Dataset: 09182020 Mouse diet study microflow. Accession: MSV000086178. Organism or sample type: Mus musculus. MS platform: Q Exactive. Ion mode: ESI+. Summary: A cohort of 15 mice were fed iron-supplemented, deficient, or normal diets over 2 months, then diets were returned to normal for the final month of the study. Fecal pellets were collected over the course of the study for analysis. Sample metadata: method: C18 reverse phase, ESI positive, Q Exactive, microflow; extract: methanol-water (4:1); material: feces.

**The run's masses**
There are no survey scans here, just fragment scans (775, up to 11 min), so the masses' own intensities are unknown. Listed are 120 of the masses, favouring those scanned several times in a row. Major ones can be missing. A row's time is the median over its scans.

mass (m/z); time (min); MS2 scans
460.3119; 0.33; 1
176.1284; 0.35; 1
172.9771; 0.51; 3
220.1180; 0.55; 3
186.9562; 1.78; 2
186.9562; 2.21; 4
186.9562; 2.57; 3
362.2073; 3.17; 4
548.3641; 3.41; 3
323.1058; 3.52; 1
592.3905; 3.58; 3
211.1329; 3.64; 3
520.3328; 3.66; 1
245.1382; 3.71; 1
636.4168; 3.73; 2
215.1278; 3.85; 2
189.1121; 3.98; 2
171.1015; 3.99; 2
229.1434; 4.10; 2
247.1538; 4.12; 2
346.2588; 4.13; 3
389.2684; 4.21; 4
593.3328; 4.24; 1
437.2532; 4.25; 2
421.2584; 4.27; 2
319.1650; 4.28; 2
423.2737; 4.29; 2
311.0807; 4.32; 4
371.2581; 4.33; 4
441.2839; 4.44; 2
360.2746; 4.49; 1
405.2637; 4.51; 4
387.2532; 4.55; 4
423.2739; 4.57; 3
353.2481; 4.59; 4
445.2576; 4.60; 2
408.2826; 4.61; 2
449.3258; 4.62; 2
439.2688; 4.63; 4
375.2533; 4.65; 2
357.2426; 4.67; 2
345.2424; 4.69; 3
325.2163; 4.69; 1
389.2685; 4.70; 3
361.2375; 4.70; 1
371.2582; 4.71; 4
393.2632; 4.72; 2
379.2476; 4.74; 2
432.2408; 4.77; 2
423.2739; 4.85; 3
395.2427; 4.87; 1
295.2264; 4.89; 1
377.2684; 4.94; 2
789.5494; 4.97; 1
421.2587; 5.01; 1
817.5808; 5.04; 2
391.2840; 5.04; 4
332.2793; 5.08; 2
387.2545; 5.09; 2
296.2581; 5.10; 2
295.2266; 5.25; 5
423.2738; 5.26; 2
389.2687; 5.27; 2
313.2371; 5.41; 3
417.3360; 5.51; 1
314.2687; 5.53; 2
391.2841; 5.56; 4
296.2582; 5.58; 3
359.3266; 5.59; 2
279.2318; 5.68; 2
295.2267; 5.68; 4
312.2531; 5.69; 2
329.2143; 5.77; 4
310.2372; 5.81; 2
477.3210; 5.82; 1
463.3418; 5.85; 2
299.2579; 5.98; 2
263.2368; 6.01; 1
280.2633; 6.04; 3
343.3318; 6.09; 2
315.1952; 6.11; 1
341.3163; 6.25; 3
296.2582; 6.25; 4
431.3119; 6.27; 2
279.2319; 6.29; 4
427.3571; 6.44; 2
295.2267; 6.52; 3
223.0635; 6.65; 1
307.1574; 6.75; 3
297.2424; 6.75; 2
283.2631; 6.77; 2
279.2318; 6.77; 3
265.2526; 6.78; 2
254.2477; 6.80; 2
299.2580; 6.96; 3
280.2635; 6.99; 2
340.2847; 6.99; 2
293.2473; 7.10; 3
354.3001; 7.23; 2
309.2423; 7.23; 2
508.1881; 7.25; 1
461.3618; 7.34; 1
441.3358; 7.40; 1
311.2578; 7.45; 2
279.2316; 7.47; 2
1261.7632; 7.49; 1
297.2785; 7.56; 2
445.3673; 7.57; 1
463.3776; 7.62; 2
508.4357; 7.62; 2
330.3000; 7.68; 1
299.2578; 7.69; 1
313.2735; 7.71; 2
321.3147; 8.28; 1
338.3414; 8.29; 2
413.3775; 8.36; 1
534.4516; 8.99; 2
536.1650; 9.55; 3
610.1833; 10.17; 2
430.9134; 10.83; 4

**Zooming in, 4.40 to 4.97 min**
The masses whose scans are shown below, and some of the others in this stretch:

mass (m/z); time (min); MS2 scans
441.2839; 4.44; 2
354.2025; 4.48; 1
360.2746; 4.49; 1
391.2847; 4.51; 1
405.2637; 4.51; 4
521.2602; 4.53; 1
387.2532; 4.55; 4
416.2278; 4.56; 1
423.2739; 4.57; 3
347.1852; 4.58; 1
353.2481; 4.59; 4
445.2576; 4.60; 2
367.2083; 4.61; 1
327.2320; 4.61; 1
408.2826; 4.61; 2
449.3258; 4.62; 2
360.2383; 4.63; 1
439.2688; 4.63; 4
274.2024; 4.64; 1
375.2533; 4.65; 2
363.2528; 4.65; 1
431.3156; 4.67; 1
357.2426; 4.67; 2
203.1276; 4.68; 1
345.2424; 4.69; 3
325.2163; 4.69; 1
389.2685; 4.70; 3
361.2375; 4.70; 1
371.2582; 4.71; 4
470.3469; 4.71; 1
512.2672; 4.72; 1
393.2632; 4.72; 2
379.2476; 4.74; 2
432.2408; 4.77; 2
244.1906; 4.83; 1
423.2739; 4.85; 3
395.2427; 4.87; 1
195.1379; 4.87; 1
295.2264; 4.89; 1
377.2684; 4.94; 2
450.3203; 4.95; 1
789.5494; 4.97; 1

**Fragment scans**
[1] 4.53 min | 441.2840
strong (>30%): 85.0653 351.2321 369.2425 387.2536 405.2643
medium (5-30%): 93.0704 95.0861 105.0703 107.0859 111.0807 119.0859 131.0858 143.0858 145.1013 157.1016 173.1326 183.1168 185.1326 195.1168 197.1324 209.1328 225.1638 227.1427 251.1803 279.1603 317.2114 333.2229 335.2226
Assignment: C24H41O7+; most likely C24H40O7 as [M+H]+. No structure assigned.
Fragment ions:
  405.2643 C24H37O5+ (2 H2O lost)
  387.2536 C24H35O4+ (3 H2O lost)
  369.2425 C24H33O3+
  351.2321 C24H31O2+
  335.2226 C20H31O4+ (C4H10O3 lost)
  279.1603 C16H23O4+ (C8H18O3 lost)
  227.1427 C16H19O+
  225.1638 C17H21+
  209.1328 C16H17+
  197.1324 C15H17+
  195.1168 C15H15+
  185.1326 C14H17+
  183.1168 C14H15+
  173.1326 C13H17+
  157.1016 C12H13+
  145.1013 C11H13+
  143.0858 C11H11+
  131.0858 C10H11+
  119.0859 C9H11+
  111.0807 C7H11O+
  107.0859 C8H11+
  105.0703 C8H9+
  95.0861 C7H11+
  93.0704 C7H9+
  85.0653 C5H9O+
Possible structures for C24H40O7 [M+H]+ (probability):
  CC(CCC(=O)O)C1CCC2C3C(O)CC4CC(O)CC(O)(O)C4(C)C3CC(O)C12C: 5%
  CC(CCC(=O)O)C1CCC2C3C(O)C(O)C4CC(O)C(O)CC4(C)C3CC(O)C12C (in silico): 5%
  CC(CCC(=O)O)C1CCC2C3C(CC(O)C12C)C1(C)CCC(O)(O)CC1CC3(O)O: 4%
  none of these: 86%

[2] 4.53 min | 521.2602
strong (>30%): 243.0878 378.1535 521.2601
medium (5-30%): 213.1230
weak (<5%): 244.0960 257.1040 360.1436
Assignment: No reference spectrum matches. Formula candidates: C25H37N4O8+ 0.65. The first would be C25H36N4O8 as [M+H]+.

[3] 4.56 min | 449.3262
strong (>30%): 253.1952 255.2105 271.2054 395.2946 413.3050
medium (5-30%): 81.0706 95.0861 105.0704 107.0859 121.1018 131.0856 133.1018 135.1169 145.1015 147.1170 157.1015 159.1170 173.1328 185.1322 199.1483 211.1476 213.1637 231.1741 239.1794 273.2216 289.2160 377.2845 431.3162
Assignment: The ion is C27H45O5+.
Fragment ions:
  431.3162 C27H43O4+ (H2O lost)
  413.3050 C27H41O3+ (2 H2O lost)
  395.2946 C27H39O2+ (3 H2O lost)
  377.2845 C27H37O+
  289.2160 C19H29O2+ (C8H16O3 lost)
  273.2216 C19H29O+ (C8H16O4 lost)
  271.2054 C19H27O+ (C8H18O4 lost)
  255.2105 C19H27+ (C8H18O5 lost)
  239.1794 C18H23+
  231.1741 C16H23O+
  213.1637 C16H21+
  199.1483 C15H19+
  185.1322 C14H17+
  173.1328 C13H17+
  159.1170 C12H15+
  157.1015 C12H13+
  145.1015 C11H13+
  131.0856 C10H11+
  107.0859 C8H11+
  105.0704 C8H9+
  95.0861 C7H11+
  81.0706 C6H9+
Possible structures (probability):
  CC(CCC(O)C(C)C1C(O)CC2C3C(O)CC4CC(O)CCC4(C)C3CCC21C)C(=O)O as [M+H-H2O]+: 17%
  CC(CCC(O)C(C)C1CCC2C3C(O)CC4CC(O)CCC4(C)C3CC(O)C12C)C(=O)O as [M+H-H2O]+: 9%
  CC1CCC(C(C)C2CCC3C4C(O)CC5CC(O)CCC5(C)C4CC(O)C23C)OC1=O as [M+H]+: 3%
  CC(CCC(O)C(C)C(=O)O)C1C(O)CC2C3C(O)CC4CC(O)CCC4(C)C3CCC21C as [M+H-H2O]+: 3%
  none of these: 68%

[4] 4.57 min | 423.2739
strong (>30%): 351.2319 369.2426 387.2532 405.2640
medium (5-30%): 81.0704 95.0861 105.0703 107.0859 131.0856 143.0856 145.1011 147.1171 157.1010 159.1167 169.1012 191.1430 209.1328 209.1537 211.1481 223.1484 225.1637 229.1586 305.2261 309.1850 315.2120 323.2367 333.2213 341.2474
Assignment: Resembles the [M+H]+ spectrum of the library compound (CCC(CO)OC(=O)CCC(C)C1CCC2C3C(=O)CC4CC(O)CCC4(C)C3CC(=O)C12C, m/z 477.3211); the precursor differs by -C4H6. That gives C24H38O6 ([M+H]+). Treat the relationship as a lead only.
Fragment ions:
  405.2640 C24H37O5+ (H2O lost)
  387.2532 C24H35O4+ (2 H2O lost)
  369.2426 C24H33O3+ (3 H2O lost)
  351.2319 C24H31O2+
  341.2474 C23H33O2+
  333.2213 C24H29O+
  323.2367 C23H31O+
  309.1850 C21H25O2+
  305.2261 C23H29+
  229.1586 C16H21O+ (C8H18O5 lost)
  223.1484 C17H19+
  211.1481 C16H19+
  209.1328 C16H17+
  169.1012 C13H13+
  159.1167 C12H15+
  157.1010 C12H13+
  145.1011 C11H13+
  143.0856 C11H11+
  131.0856 C10H11+
  107.0859 C8H11+
  105.0703 C8H9+
  95.0861 C7H11+

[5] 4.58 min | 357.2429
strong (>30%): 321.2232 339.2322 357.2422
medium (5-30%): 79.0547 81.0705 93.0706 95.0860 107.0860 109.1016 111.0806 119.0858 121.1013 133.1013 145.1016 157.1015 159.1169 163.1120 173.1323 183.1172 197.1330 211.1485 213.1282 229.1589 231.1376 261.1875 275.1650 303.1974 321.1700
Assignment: The ion is C23H33O3+.
Fragment ions:
  357.2422 precursor
  339.2322 C23H31O2+ (H2O lost)
  275.1650 C17H23O3+ (C6H10 lost)
  231.1376 C15H19O2+ (C8H14O lost)
  229.1589 C16H21O+ (C7H12O2 lost)
  213.1282 C15H17O+ (C8H16O2 lost)
  211.1485 C16H19+ (C7H14O3 lost)
  197.1330 C15H17+ (C8H16O3 lost)
  183.1172 C14H15+ (C9H18O3 lost)
  173.1323 C13H17+ (C10H16O3 lost)
  163.1120 C11H15O+ (C12H18O2 lost)
  159.1169 C12H15+ (C11H18O3 lost)
  157.1015 C12H13+
  145.1016 C11H13+
  119.0858 C9H11+
  111.0806 C7H11O+
  109.1016 C8H13+
  107.0860 C8H11+
  95.0860 C7H11+
  93.0706 C7H9+
  81.0705 C6H9+
  79.0547 C6H7+
Possible structures for C23H36O5 [M+H-2H2O]+ (probability):
  CC12CCC(O)CC1CC(=O)C1C2CC(O)C2(C)C(CCCC(=O)O)CCC12: 20%
  CC(CC(=O)O)C1CCC2C3C(O)CC4CC(=O)CCC4(C)C3CC(O)C12C: 19%
  none of these: 61%

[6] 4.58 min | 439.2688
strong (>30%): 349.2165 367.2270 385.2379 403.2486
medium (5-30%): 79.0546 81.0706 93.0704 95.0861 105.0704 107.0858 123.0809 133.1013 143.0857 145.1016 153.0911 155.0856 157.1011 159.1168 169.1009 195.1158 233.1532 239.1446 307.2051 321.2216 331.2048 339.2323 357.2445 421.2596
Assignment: C24H39O7+; most likely C24H38O7 as [M+H]+. No structure assigned. Class: Steroids and steroid derivatives.
Fragment ions:
  421.2596 C24H37O6+ (H2O lost)
  403.2486 C24H35O5+ (2 H2O lost)
  385.2379 C24H33O4+ (3 H2O lost)
  367.2270 C24H31O3+
  349.2165 C24H29O2+
  339.2323 C23H31O2+
  321.2216 C23H29O+
  233.1532 C15H21O2+
  169.1009 C13H13+
  159.1168 C12H15+
  157.1011 C12H13+
  155.0856 C12H11+
  153.0911 C9H13O2+
  145.1016 C11H13+
  143.0857 C11H11+
  123.0809 C8H11O+
  107.0858 C8H11+
  105.0704 C8H9+
  95.0861 C7H11+
  93.0704 C7H9+
  81.0706 C6H9+
  79.0546 C6H7+

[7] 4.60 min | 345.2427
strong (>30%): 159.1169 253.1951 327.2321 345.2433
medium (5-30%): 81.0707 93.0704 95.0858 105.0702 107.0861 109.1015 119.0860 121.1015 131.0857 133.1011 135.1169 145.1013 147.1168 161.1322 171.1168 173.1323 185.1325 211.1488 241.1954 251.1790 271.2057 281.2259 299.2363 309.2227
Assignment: Level 3: related to the [M+H-H2O]+ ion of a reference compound, CC1(C(=O)O)CCCC2(C)C1CCC13CC(CCC21)C1(CO)OC31, with +C2H4 (+28.0313 Da). That gives C22H33O3+. The formula is firmer than the structure.
Fragment ions:
  345.2433 precursor
  327.2321 C22H31O2+ (H2O lost)
  309.2227 C22H29O+ (2 H2O lost)
  271.2057 C19H27O+ (C3H6O2 lost)
  253.1951 C19H25+ (C3H8O3 lost)
  241.1954 C18H25+ (C4H8O3 lost)
  211.1488 C16H19+ (C6H14O3 lost)
  185.1325 C14H17+ (C8H16O3 lost)
  173.1323 C13H17+ (C9H16O3 lost)
  171.1168 C13H15+ (C9H18O3 lost)
  161.1322 C12H17+ (C10H16O3 lost)
  159.1169 C12H15+ (C10H18O3 lost)
  145.1013 C11H13+
  131.0857 C10H11+
  119.0860 C9H11+
  109.1015 C8H13+
  107.0861 C8H11+
  105.0702 C8H9+
  95.0858 C7H11+
  93.0704 C7H9+
  81.0707 C6H9+

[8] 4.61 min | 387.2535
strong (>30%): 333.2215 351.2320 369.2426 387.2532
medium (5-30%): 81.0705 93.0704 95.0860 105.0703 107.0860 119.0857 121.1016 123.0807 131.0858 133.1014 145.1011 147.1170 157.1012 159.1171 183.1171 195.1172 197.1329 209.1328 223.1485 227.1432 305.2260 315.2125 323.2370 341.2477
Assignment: Appears at about the same time as scan 4, and together they fit one molecule, C24H38O6, as [M+H]+ there and [M+H-2H2O]+ here. So this ion is probably C24H35O4+.
Fragment ions:
  387.2532 precursor
  369.2426 C24H33O3+ (H2O lost)
  351.2320 C24H31O2+ (2 H2O lost)
  341.2477 C23H33O2+ (CH2O2 lost)
  333.2215 C24H29O+ (3 H2O lost)
  323.2370 C23H31O+ (CH2O2 + H2O lost)
  227.1432 C16H19O+ (C8H16O3 lost)
  223.1485 C17H19+ (C7H16O4 lost)
  209.1328 C16H17+ (C8H18O4 lost)
  197.1329 C15H17+ (C9H18O4 lost)
  195.1172 C15H15+ (C9H20O4 lost)
  183.1171 C14H15+
  159.1171 C12H15+
  157.1012 C12H13+
  145.1011 C11H13+
  131.0858 C10H11+
  123.0807 C8H11O+
  119.0857 C9H11+
  107.0860 C8H11+
  105.0703 C8H9+
  95.0860 C7H11+
  93.0704 C7H9+
  81.0705 C6H9+

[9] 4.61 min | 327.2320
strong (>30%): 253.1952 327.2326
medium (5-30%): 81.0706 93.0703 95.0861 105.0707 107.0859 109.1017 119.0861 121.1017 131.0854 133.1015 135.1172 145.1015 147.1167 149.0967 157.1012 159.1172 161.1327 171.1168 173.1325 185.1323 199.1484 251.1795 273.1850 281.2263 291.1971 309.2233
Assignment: The ion is C22H31O2+.
Fragment ions:
  327.2326 precursor
  281.2263 C21H29+ (CH2O2 lost)
  273.1850 C18H25O2+ (C4H6 lost)
  253.1952 C19H25+ (C3H6O2 lost)
  251.1795 C19H23+ (C3H8O2 lost)
  199.1484 C15H19+ (C7H12O2 lost)
  185.1323 C14H17+ (C8H14O2 lost)
  173.1325 C13H17+ (C9H14O2 lost)
  171.1168 C13H15+ (C9H16O2 lost)
  161.1327 C12H17+ (C10H14O2 lost)
  159.1172 C12H15+ (C10H16O2 lost)
  157.1012 C12H13+ (C10H18O2 lost)
  149.0967 C10H13O+ (C12H18O lost)
  145.1015 C11H13+ (C11H18O2 lost)
  131.0854 C10H11+ (C12H20O2 lost)
  119.0861 C9H11+
  109.1017 C8H13+
  107.0859 C8H11+
  105.0707 C8H9+
  95.0861 C7H11+
  93.0703 C7H9+
  81.0706 C6H9+
Possible structures for C22H34O4 [M+H-2H2O]+ (probability):
  CC(C(=O)O)C1CCC2C3C(O)C=C4CC(O)CCC4(C)C3CCC12C (in silico): 11%
  none of these: 89%

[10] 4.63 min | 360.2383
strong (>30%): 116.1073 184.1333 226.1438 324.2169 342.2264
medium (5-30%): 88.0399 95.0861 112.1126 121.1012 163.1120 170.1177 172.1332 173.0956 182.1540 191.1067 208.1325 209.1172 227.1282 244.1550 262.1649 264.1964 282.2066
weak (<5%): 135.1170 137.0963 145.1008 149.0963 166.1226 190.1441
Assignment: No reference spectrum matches. Formula: undetermined. Losses from the precursor: 2 H2O to 324.2169. Small ions: 172.1332 C9H18NO2+, 170.1177 C9H16NO2+, 116.1073 C6H14NO+, 112.1126 C7H14N+, 95.0861 C7H11+, 88.0399 C3H6NO2+.

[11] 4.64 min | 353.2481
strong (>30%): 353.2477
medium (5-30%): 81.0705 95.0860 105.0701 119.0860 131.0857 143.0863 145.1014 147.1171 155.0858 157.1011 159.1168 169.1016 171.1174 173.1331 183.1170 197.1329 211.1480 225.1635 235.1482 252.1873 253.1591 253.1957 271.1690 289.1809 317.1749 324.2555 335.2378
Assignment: The ion is C24H33O2+. May be an in-source fragment.
Fragment ions:
  353.2477 precursor
  335.2378 C24H31O+ (H2O lost)
  271.1690 C18H23O2+ (C6H10 lost)
  253.1957 C19H25+ (C5H8O2 lost)
  253.1591 C18H21O+ (C6H12O lost)
  252.1873 C19H24+•
  235.1482 C18H19+ (C6H14O2 lost)
  225.1635 C17H21+ (C7H12O2 lost)
  211.1480 C16H19+ (C8H14O2 lost)
  197.1329 C15H17+ (C9H16O2 lost)
  183.1170 C14H15+ (C10H18O2 lost)
  173.1331 C13H17+ (C11H16O2 lost)
  171.1174 C13H15+ (C11H18O2 lost)
  169.1016 C13H13+ (C11H20O2 lost)
  159.1168 C12H15+ (C12H18O2 lost)
  157.1011 C12H13+ (C12H20O2 lost)
  155.0858 C12H11+ (C12H22O2 lost)
  145.1014 C11H13+
  143.0863 C11H11+
  131.0857 C10H11+
  119.0860 C9H11+
  105.0701 C8H9+
  95.0860 C7H11+
  81.0705 C6H9+

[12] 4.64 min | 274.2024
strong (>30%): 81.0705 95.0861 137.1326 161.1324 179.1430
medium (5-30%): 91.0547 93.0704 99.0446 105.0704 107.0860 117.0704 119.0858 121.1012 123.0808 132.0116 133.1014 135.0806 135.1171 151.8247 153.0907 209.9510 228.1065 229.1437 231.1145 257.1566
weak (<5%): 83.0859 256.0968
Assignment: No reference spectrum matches. Formula: undetermined. Small ions: 137.1326 C10H17+, 99.0446 C5H7O2+, 95.0861 C7H11+, 81.0705 C6H9+.

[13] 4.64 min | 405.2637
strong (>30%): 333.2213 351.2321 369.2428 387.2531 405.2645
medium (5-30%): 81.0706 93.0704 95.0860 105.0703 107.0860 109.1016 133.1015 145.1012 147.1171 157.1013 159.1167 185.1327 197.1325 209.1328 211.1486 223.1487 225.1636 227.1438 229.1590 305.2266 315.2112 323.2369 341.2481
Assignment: Comes out with scan 1, and together they fit one molecule, C24H40O7, as [M+H]+ there and [M+H-2H2O]+ here. So this ion is probably C24H37O5+.
Fragment ions:
  405.2645 precursor
  387.2531 C24H35O4+ (H2O lost)
  369.2428 C24H33O3+ (2 H2O lost)
  351.2321 C24H31O2+ (3 H2O lost)
  341.2481 C23H33O2+ (CH2O2 + H2O lost)
  333.2213 C24H29O+
  323.2369 C23H31O+
  315.2112 C24H27+
  305.2266 C23H29+
  229.1590 C16H21O+ (C8H16O4 lost)
  227.1438 C16H19O+ (C8H18O4 lost)
  225.1636 C17H21+ (C7H16O5 lost)
  211.1486 C16H19+ (C8H18O5 lost)
  209.1328 C16H17+
  197.1325 C15H17+
  185.1327 C14H17+
  159.1167 C12H15+
  157.1013 C12H13+
  145.1012 C11H13+
  109.1016 C8H13+
  107.0860 C8H11+
  105.0703 C8H9+
  95.0860 C7H11+
  93.0704 C7H9+
  81.0706 C6H9+

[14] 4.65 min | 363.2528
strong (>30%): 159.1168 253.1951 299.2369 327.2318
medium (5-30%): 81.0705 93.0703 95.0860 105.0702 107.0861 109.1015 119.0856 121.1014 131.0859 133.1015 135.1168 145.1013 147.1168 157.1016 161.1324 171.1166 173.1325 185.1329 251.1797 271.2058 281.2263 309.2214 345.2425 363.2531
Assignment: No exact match. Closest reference: aphidicolin, CC1(CO)C(O)CCC2(C)C1CCC1CC3CC12CCC3(O)CO ([M+H-H2O]+ 321.2424), shifted by +42.0106 (+C2H2O). That gives C22H35O4+. Treat the relationship as a lead only.
Fragment ions:
  363.2531 precursor
  345.2425 C22H33O3+ (H2O lost)
  327.2318 C22H31O2+ (2 H2O lost)
  309.2214 C22H29O+ (3 H2O lost)
  299.2369 C21H31O+ (CH2O2 + H2O lost)
  185.1329 C14H17+ (C8H18O4 lost)
  173.1325 C13H17+ (C9H18O4 lost)
  171.1166 C13H15+ (C9H20O4 lost)
  161.1324 C12H17+
  159.1168 C12H15+
  157.1016 C12H13+
  145.1013 C11H13+
  131.0859 C10H11+
  119.0856 C9H11+
  109.1015 C8H13+
  107.0861 C8H11+
  105.0702 C8H9+
  95.0860 C7H11+
  93.0703 C7H9+
  81.0705 C6H9+

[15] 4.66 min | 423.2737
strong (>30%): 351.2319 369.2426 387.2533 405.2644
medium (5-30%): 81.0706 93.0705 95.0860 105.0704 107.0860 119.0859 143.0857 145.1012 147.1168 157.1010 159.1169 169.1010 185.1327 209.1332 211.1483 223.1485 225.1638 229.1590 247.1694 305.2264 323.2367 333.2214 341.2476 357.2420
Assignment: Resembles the [M+H]+ spectrum of 3a-7,12-diketo-cholanic-acid (CC(CCC(=O)O)C1CCC2C3C(=O)CC4CC(O)CCC4(C)C3CC(=O)C12C, m/z 405.2636); the precursor differs by +H2O. That gives C24H39O6+. Likely change: water added: a hydrated form, or a less dehydrated ion of the same compound. The scaffold is a hypothesis.
Fragment ions:
  405.2644 C24H37O5+ (H2O lost)
  387.2533 C24H35O4+ (2 H2O lost)
  369.2426 C24H33O3+ (3 H2O lost)
  351.2319 C24H31O2+
  341.2476 C23H33O2+
  333.2214 C24H29O+
  323.2367 C23H31O+
  305.2264 C23H29+
  247.1694 C16H23O2+ (C8H16O4 lost)
  229.1590 C16H21O+ (C8H18O5 lost)
  223.1485 C17H19+
  211.1483 C16H19+
  209.1332 C16H17+
  185.1327 C14H17+
  169.1010 C13H13+
  159.1169 C12H15+
  157.1010 C12H13+
  145.1012 C11H13+
  143.0857 C11H11+
  119.0859 C9H11+
  107.0860 C8H11+
  105.0704 C8H9+
  95.0860 C7H11+
  93.0705 C7H9+

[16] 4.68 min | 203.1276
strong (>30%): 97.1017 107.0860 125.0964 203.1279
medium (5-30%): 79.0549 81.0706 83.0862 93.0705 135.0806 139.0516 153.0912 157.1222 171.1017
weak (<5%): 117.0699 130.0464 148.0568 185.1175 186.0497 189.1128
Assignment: [M+H]+ of C10H18O4; best candidate, uncertain: COC(=O)CCCCCCCC(=O)O.
Fragment ions:
  203.1279 precursor
  185.1175 C10H17O3+ (H2O lost)
  171.1017 C9H15O3+ (CH4O lost)
  157.1222 C9H17O2+ (CH2O2 lost)
  153.0912 C9H13O2+
  135.0806 C9H11O+
  125.0964 C8H13O+ (C2H6O3 lost)
  107.0860 C8H11+
  97.1017 C7H13+ (C3H6O4 lost)
  93.0705 C7H9+
  83.0862 C6H11+ (C4H8O4 lost)
  81.0706 C6H9+ (C4H10O4 lost)
  79.0549 C6H7+
Possible structures for C10H18O4 [M+H]+ (probability):
  COC(=O)CCCCCCCC(=O)O: 66%
  Sebacic acid, O=C(O)CCCCCCCCC(=O)O: 9%
  none of these: 25%

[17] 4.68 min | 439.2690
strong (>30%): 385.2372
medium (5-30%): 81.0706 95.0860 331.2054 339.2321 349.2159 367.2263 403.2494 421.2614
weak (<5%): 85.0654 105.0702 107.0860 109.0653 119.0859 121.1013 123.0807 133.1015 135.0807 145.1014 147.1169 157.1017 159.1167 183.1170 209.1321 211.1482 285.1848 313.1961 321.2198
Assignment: C24H39O7+; most likely C24H38O7 as [M+H]+. No structure assigned.
Fragment ions:
  403.2494 C24H35O5+ (2 H2O lost)
  385.2372 C24H33O4+ (3 H2O lost)
  339.2321 C23H31O2+
  211.1482 C16H19+
  209.1321 C16H17+
  183.1170 C14H15+
  159.1167 C12H15+
  145.1014 C11H13+
  119.0859 C9H11+
  107.0860 C8H11+
  105.0702 C8H9+
  95.0860 C7H11+
  85.0654 C5H9O+
  81.0706 C6H9+

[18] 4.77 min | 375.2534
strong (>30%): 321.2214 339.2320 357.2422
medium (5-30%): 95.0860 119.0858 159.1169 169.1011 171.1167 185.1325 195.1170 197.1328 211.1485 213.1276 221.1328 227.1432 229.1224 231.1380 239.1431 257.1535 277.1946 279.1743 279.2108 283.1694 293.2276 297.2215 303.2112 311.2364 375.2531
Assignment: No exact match. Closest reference: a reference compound, CC(C=CC(=O)O)C1CCC2C3C(O)C(O)C4CC(O)CCC4(C)C3CCC12C ([M+H-H2O]+ 389.2686), shifted by -14.0157 (-CH2). That gives C23H35O4+. The formula is firmer than the structure.
Fragment ions:
  375.2531 precursor
  357.2422 C23H33O3+ (H2O lost)
  339.2320 C23H31O2+ (2 H2O lost)
  321.2214 C23H29O+ (3 H2O lost)
  303.2112 C23H27+
  297.2215 C21H29O+ (C2H6O3 lost)
  293.2276 C22H29+
  279.2108 C21H27+
  279.1743 C20H23O+
  257.1535 C17H21O2+ (C6H14O2 lost)
  231.1380 C15H19O2+ (C8H16O2 lost)
  229.1224 C15H17O2+ (C8H18O2 lost)
  227.1432 C16H19O+ (C7H16O3 lost)
  213.1276 C15H17O+ (C8H18O3 lost)
  211.1485 C16H19+ (C7H16O4 lost)
  197.1328 C15H17+ (C8H18O4 lost)
  195.1170 C15H15+
  185.1325 C14H17+ (C9H18O4 lost)
  171.1167 C13H15+
  169.1011 C13H13+
  159.1169 C12H15+
  119.0858 C9H11+

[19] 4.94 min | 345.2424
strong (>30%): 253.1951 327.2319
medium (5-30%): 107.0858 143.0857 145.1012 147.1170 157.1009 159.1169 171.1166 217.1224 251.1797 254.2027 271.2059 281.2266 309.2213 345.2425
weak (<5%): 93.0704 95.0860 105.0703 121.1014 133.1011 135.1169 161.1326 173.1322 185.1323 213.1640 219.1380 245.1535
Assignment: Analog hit: androstanedione | CC12CCC3C(CCC4CC(=O)CCC43C)C1CCC2=O | [M+H]+ | delta +56.0262 | +C3H4O. Formula C22H32O3, [M+H]+. The link is tentative.
Fragment ions:
  345.2425 precursor
  327.2319 C22H31O2+ (H2O lost)
  309.2213 C22H29O+ (2 H2O lost)
  271.2059 C19H27O+ (C3H6O2 lost)
  253.1951 C19H25+ (C3H8O3 lost)
  245.1535 C16H21O2+ (C6H12O lost)
  219.1380 C14H19O2+ (C8H14O lost)
  217.1224 C14H17O2+ (C8H16O lost)
  213.1640 C16H21+ (C6H12O3 lost)
  185.1323 C14H17+ (C8H16O3 lost)
  173.1322 C13H17+ (C9H16O3 lost)
  171.1166 C13H15+ (C9H18O3 lost)
  161.1326 C12H17+ (C10H16O3 lost)
  159.1169 C12H15+ (C10H18O3 lost)
  157.1009 C12H13+ (C10H20O3 lost)
  145.1012 C11H13+
  107.0858 C8H11+
  105.0703 C8H9+
  95.0860 C7H11+
  93.0704 C7H9+

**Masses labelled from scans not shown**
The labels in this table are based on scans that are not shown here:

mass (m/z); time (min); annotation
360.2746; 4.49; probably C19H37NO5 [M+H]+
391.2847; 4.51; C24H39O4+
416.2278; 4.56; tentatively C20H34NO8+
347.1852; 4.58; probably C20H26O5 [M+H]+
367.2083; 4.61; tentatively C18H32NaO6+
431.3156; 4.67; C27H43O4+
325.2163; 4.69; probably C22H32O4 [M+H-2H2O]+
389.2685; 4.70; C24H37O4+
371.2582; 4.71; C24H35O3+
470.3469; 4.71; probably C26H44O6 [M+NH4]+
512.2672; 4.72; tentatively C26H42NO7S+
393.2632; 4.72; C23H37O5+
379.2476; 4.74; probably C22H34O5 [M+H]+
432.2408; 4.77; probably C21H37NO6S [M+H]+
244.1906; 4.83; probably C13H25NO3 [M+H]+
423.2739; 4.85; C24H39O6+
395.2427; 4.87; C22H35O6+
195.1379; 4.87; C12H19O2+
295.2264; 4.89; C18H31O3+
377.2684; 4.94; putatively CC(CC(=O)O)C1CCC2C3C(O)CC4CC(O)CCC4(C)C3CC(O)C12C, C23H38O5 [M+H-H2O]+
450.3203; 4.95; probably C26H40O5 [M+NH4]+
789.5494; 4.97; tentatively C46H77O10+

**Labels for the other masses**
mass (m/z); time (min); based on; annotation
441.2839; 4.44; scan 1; probably C24H40O7 [M+H]+
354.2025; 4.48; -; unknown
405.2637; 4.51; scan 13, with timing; probably [M+H-H2O]+ of the molecule that gives 423.2739 (C24H38O6)
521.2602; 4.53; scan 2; unknown
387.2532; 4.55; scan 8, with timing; probably [M+H-2H2O]+ of the molecule that gives 423.2739 (C24H38O6)
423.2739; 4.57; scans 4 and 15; probably C24H38O6 [M+H]+
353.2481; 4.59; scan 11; C24H33O2+
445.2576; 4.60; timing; probably [M+Na]+ of the molecule that gives 423.2739 (C24H38O6)
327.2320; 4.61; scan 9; C22H31O2+
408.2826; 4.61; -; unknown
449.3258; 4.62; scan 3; C27H45O5+
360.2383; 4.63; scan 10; unknown
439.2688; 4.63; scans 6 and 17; probably C24H38O7 [M+H]+
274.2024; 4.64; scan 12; unknown
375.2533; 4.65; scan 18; C23H35O4+
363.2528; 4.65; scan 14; C22H35O4+
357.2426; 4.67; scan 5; C23H33O3+
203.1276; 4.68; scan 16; tentatively COC(=O)CCCCCCCC(=O)O, C10H18O4 [M+H]+
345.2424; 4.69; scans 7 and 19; probably C22H32O3 [M+H]+
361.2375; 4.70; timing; probably [M+H-H2O]+ of the molecule that gives 379.2476 (C22H34O5)

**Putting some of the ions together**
- At 4.57 min, 4 masses probably come from one molecule, C24H38O6: 423.2739 [M+H]+, 445.2576 [M+Na]+, 405.2637 [M+H-H2O]+ and 387.2532 [M+H-2H2O]+.
- At 4.74 min, 2 masses probably come from one molecule, C22H34O5: 379.2476 [M+H]+ and 361.2375 [M+H-H2O]+.